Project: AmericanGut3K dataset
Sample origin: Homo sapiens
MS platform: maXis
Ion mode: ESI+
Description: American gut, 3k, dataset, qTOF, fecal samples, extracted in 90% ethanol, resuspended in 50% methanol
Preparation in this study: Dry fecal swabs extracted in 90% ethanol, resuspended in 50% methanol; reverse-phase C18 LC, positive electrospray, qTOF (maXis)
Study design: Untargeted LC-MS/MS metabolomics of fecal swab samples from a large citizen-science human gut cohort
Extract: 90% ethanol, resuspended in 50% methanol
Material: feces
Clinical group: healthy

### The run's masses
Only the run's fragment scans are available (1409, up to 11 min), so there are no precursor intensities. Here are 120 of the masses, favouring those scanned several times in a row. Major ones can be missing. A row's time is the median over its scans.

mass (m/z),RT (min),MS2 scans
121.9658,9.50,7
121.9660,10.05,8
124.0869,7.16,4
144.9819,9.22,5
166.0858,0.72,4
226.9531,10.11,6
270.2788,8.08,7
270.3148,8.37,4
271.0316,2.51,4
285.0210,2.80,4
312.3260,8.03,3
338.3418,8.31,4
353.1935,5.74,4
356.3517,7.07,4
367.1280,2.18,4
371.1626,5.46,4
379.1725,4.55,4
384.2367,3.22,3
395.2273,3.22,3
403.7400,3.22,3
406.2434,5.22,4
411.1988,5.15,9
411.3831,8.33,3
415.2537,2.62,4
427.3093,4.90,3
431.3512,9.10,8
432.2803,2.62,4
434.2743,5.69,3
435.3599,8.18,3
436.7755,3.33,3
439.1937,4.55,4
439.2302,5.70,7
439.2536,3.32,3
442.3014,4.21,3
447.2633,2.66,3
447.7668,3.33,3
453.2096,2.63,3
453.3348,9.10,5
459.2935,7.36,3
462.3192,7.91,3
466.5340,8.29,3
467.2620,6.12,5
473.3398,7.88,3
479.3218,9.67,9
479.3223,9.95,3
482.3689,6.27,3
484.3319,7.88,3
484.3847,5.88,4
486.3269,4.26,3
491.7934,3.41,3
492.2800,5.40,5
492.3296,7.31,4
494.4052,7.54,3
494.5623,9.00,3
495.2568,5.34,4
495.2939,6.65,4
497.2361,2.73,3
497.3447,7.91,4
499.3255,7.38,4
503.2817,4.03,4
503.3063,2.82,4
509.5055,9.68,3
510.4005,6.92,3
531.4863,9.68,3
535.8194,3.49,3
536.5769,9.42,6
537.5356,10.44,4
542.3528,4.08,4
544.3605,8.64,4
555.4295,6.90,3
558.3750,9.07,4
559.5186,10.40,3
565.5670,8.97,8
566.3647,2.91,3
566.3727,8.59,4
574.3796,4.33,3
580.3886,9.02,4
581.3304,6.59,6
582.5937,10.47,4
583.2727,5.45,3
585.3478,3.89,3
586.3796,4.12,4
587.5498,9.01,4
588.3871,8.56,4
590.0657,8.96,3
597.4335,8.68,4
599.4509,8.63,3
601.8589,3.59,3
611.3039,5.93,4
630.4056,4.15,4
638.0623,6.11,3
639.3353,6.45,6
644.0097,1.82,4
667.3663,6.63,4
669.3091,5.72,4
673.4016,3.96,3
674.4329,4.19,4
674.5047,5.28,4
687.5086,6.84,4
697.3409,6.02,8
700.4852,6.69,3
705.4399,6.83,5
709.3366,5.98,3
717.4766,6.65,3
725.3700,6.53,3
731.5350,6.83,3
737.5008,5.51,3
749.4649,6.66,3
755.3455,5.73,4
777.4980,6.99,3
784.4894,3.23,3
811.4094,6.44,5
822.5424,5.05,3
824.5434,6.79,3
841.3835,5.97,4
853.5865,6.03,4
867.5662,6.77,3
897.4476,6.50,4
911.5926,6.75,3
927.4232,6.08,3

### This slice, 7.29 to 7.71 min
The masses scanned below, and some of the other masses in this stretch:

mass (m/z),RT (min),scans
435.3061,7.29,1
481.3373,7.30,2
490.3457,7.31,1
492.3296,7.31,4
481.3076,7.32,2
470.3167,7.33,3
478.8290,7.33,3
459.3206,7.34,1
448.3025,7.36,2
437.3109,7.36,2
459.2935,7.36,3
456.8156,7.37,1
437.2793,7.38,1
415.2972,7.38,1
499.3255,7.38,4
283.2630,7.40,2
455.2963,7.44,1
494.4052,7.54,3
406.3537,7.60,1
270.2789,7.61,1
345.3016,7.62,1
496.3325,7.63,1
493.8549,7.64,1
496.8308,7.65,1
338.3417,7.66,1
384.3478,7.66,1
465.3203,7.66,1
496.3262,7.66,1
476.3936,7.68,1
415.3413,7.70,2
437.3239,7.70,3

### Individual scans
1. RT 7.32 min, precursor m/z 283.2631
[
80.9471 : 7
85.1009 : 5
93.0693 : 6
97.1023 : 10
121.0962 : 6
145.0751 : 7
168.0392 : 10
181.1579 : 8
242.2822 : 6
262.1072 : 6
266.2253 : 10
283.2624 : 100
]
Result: Ion C18H35O2+, likely [M+H]+ of C18H34O2; structure open.

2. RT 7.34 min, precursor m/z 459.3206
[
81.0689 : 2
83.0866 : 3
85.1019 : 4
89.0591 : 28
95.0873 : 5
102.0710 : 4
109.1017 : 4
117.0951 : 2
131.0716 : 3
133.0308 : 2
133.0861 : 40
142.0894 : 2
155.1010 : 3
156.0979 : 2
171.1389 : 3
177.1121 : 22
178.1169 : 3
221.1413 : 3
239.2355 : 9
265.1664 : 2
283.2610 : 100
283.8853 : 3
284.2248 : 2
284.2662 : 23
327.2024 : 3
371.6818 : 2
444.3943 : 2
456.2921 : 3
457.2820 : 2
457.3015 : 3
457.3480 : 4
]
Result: Best ion formula, uncertain: C27H43N2O4+. A better scan would help confirm this. Estimated probability 0.70.
Assigned peaks:
- 109.1017 = C8H13+
- 239.2355 = C16H31O+
- 283.2610 = C18H35O2+ (C9H8N2O2 lost)

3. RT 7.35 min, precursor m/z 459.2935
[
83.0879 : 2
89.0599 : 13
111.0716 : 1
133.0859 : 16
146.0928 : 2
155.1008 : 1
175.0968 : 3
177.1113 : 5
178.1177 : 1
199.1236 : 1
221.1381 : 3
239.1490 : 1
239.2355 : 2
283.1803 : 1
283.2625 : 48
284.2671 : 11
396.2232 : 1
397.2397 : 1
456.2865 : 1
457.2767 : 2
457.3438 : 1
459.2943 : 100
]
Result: Best ion formula, uncertain: C24H43O8+. A better scan would help confirm this. Estimated probability 0.78.
Assigned peaks:
- 89.0599 = C4H9O2+
- 133.0859 = C6H13O3+
- 175.0968 = C8H15O4+
- 177.1113 = C8H17O4+
- 221.1381 = C10H21O5+
- 239.2355 = C16H31O+
- 283.2625 = C18H35O2+ (C6H8O6 lost)
- 459.2943 = precursor

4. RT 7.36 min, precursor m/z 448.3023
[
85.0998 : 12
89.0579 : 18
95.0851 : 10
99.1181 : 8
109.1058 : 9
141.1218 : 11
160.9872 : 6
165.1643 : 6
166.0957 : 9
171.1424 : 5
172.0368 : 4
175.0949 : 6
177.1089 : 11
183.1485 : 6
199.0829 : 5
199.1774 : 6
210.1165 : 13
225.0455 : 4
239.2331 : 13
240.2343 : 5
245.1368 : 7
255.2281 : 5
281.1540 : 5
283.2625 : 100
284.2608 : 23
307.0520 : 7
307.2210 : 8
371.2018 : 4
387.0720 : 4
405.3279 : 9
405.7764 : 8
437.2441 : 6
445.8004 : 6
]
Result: Best ion formula, uncertain: C26H42NO5+. A better scan would help confirm this. Estimated probability 0.84.
Assigned peaks:
- 95.0851 = C7H11+
- 165.1643 = C12H21+
- 245.1368 = C12H21O5+
- 283.2625 = C18H35O2+ (C8H7NO3 lost)

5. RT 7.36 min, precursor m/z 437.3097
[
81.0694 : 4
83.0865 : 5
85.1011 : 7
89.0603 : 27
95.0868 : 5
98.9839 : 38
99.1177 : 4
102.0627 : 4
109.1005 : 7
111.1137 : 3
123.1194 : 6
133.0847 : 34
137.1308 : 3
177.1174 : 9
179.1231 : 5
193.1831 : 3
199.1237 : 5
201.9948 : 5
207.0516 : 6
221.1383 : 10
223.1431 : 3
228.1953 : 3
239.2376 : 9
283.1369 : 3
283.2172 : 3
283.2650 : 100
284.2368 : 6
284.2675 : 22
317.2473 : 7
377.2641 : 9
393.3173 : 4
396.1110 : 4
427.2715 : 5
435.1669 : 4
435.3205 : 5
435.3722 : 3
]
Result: Fragments with one fitting formula: 109.1005 C8H13+, 89.0603 C4H9O2+, 85.1011 C6H13+.

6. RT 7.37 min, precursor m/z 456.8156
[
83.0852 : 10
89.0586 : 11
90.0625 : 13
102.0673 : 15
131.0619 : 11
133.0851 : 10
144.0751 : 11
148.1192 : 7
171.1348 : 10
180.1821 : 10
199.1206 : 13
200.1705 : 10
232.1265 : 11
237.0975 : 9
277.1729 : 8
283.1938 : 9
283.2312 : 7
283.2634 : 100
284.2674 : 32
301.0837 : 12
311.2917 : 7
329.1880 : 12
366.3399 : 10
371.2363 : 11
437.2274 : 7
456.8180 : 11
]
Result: Fragments with one fitting formula: 89.0586 C4H9O2+, 83.0852 C6H11+.

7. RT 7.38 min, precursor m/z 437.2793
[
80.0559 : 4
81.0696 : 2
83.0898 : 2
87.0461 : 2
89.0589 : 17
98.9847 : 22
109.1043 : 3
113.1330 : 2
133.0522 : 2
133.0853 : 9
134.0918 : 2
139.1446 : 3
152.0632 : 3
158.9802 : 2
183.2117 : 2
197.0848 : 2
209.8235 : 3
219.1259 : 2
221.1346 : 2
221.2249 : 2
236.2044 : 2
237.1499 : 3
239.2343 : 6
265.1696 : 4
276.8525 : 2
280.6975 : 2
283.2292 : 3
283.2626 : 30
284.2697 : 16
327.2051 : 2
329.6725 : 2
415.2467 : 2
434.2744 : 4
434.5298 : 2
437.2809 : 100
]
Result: Fragments with one fitting formula: 113.1330 C8H17+, 89.0589 C4H9O2+, 81.0696 C6H9+.

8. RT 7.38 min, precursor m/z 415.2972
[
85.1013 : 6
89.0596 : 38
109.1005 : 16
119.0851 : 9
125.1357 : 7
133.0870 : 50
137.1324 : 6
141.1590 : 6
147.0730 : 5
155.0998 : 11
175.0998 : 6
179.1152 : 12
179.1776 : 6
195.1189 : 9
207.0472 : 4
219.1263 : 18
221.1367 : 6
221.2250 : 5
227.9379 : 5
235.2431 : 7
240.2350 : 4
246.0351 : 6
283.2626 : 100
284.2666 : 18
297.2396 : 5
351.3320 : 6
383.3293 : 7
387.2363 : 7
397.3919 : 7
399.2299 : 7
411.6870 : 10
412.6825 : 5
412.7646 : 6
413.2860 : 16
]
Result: Fragments with one fitting formula: 137.1324 C10H17+, 119.0851 C9H11+, 109.1005 C8H13+, 89.0596 C4H9O2+, 85.1013 C6H13+.

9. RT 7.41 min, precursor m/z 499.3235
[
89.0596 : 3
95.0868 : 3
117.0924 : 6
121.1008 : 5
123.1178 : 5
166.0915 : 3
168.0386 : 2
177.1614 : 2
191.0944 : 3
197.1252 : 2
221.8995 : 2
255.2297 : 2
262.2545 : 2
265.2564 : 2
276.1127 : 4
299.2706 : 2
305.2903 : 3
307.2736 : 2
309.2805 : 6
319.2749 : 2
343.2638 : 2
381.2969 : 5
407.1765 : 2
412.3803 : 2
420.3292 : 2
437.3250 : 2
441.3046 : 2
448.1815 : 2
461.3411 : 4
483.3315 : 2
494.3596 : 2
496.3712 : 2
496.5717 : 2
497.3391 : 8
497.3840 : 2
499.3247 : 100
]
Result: Fragments with one fitting formula: 121.1008 C9H13+, 89.0596 C4H9O2+.

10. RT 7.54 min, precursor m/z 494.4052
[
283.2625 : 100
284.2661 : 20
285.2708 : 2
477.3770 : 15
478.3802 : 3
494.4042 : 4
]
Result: Composition C26H56NO7+; not identified further. Much of the strong signal is not assigned to this ion.

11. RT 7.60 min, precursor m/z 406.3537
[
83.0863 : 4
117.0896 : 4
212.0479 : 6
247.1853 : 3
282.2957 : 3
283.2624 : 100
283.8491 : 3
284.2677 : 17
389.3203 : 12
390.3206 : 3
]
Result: Best ion formula, uncertain: C22H48NO5+. A better scan would help confirm this. Much of the strong signal is not assigned to this ion.

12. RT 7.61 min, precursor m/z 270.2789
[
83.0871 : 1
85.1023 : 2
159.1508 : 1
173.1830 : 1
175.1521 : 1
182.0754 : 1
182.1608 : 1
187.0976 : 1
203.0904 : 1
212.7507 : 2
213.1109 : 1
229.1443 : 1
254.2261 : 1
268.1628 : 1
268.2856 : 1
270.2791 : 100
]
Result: Best ion formula, uncertain: C17H36NO+.

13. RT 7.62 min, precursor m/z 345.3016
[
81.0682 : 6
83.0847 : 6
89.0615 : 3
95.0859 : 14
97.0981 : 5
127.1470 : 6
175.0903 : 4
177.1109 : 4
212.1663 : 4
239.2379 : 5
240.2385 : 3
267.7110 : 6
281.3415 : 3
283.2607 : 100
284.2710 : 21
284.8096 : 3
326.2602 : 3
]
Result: Likely 2-(2-hydroxyethoxy)ethyl hexadecanoate, CCCCCCCCCCCCCCCC(=O)OCCOCCO or a close isomer (C20H40O4, [M+H]+). Estimated probability 0.78. Class: Fatty Acyls.
Assigned peaks:
- 83.0847 = C6H11+
- 95.0859 = C7H11+
- 127.1470 = C9H19+
- 239.2379 = C16H31O+ (C4H10O3 lost)
- 283.2607 = C18H35O2+ (C2H6O2 lost)

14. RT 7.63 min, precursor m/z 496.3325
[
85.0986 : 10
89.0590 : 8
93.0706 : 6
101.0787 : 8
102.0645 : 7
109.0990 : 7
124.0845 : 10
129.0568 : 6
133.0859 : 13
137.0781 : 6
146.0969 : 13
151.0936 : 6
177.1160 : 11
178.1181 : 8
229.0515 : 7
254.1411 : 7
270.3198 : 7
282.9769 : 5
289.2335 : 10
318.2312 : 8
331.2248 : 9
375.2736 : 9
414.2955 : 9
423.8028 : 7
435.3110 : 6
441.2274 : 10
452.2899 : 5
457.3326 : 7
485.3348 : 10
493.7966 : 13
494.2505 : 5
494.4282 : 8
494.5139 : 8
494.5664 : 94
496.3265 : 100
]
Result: Fragments with one fitting formula: 146.0969 C10H12N+, 133.0859 C6H13O3+, 93.0706 C7H9+, 89.0590 C4H9O2+.

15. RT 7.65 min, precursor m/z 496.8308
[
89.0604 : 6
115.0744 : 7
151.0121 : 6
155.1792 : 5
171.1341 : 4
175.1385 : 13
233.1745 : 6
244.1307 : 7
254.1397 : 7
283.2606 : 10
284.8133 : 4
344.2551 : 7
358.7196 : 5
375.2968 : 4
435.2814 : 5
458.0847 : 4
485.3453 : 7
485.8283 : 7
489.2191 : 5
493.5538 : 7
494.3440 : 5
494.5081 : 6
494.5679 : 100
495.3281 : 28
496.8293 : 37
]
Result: Fragments with one fitting formula: 155.1792 C11H23+, 89.0604 C4H9O2+.

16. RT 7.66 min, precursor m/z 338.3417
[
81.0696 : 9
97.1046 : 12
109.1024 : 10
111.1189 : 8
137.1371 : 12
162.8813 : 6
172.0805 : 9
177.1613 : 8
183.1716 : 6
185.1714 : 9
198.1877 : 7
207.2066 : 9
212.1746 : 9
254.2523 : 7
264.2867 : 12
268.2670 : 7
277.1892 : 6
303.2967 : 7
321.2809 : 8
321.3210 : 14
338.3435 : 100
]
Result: Composition C22H44NO+; not identified further. A better scan would help confirm this.

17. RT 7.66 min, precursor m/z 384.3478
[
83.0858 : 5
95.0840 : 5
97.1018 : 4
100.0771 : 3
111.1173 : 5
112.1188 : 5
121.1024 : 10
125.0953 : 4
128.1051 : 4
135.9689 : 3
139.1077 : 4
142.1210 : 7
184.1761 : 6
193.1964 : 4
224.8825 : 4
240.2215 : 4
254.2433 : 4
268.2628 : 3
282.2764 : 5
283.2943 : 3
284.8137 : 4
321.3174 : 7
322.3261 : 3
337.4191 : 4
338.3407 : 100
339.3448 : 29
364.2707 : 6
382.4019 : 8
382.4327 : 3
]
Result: Best ion formula, uncertain: C23H46NO3+. A better scan would help confirm this. Estimated probability 0.86.
Assigned peaks:
- 83.0858 = C6H11+
- 97.1018 = C7H13+
- 111.1173 = C8H15+
- 125.0953 = C8H13O+
- 338.3407 = C22H44NO+ (CH2O2 lost)

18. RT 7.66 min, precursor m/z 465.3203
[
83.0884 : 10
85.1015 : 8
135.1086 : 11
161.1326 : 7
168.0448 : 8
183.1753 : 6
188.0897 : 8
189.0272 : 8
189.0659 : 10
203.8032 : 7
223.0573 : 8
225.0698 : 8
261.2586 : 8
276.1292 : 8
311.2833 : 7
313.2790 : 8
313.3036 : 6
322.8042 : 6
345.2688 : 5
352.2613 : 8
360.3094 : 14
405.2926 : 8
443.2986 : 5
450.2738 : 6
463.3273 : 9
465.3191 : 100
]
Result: Best ion formula, uncertain: C27H45O6+. A better scan would help confirm this.

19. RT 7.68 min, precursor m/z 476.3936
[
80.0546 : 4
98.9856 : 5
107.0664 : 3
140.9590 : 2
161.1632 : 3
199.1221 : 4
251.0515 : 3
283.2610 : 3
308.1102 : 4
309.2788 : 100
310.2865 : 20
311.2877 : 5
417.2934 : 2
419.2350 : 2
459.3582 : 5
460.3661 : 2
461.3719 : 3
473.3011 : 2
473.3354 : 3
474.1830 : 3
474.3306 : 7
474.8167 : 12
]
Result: Best ion formula, uncertain: C26H54NO6+. A better scan would help confirm this. Much of the strong signal is not assigned to this ion.

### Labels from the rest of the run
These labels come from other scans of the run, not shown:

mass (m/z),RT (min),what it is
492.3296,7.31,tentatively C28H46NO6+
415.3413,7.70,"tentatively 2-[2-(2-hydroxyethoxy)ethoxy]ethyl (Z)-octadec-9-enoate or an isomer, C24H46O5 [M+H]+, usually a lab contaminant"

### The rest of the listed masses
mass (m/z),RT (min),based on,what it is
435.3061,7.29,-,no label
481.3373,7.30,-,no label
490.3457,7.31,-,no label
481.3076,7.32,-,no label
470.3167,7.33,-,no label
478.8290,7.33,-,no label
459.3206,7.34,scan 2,tentatively C27H43N2O4+
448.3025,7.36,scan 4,tentatively C26H42NO5+
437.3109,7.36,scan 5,no label
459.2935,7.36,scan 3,tentatively C24H43O8+
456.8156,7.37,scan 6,no label
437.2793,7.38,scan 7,no label
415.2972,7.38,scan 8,no label
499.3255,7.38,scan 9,no label
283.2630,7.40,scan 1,probably C18H34O2 [M+H]+
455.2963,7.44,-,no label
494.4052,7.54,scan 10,probably C26H56NO7+ (the spectrum may be mixed)
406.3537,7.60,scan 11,tentatively C22H48NO5+ (the spectrum may be mixed)
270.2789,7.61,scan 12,tentatively C17H36NO+
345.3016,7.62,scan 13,"likely 2-(2-hydroxyethoxy)ethyl hexadecanoate or an isomer, C20H40O4 [M+H]+, usually a lab contaminant"
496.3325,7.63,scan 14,no label
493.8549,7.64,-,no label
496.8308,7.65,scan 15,no label
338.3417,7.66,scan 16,probably C22H44NO+
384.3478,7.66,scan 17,tentatively C23H46NO3+
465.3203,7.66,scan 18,tentatively C27H45O6+
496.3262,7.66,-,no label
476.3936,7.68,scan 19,tentatively C26H54NO6+ (the spectrum may be mixed)
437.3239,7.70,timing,"probably [M+Na]+ of the molecule that gives 415.3413 (C24H46O5), usually a lab contaminant"

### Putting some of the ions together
- At 7.70 min, 2 masses probably come from one molecule, tentatively 2-[2-(2-hydroxyethoxy)ethoxy]ethyl (Z)-octadec-9-enoate or an isomer (C24H46O5), usually a lab contaminant: 415.3413 [M+H]+ and 437.3239 [M+Na]+.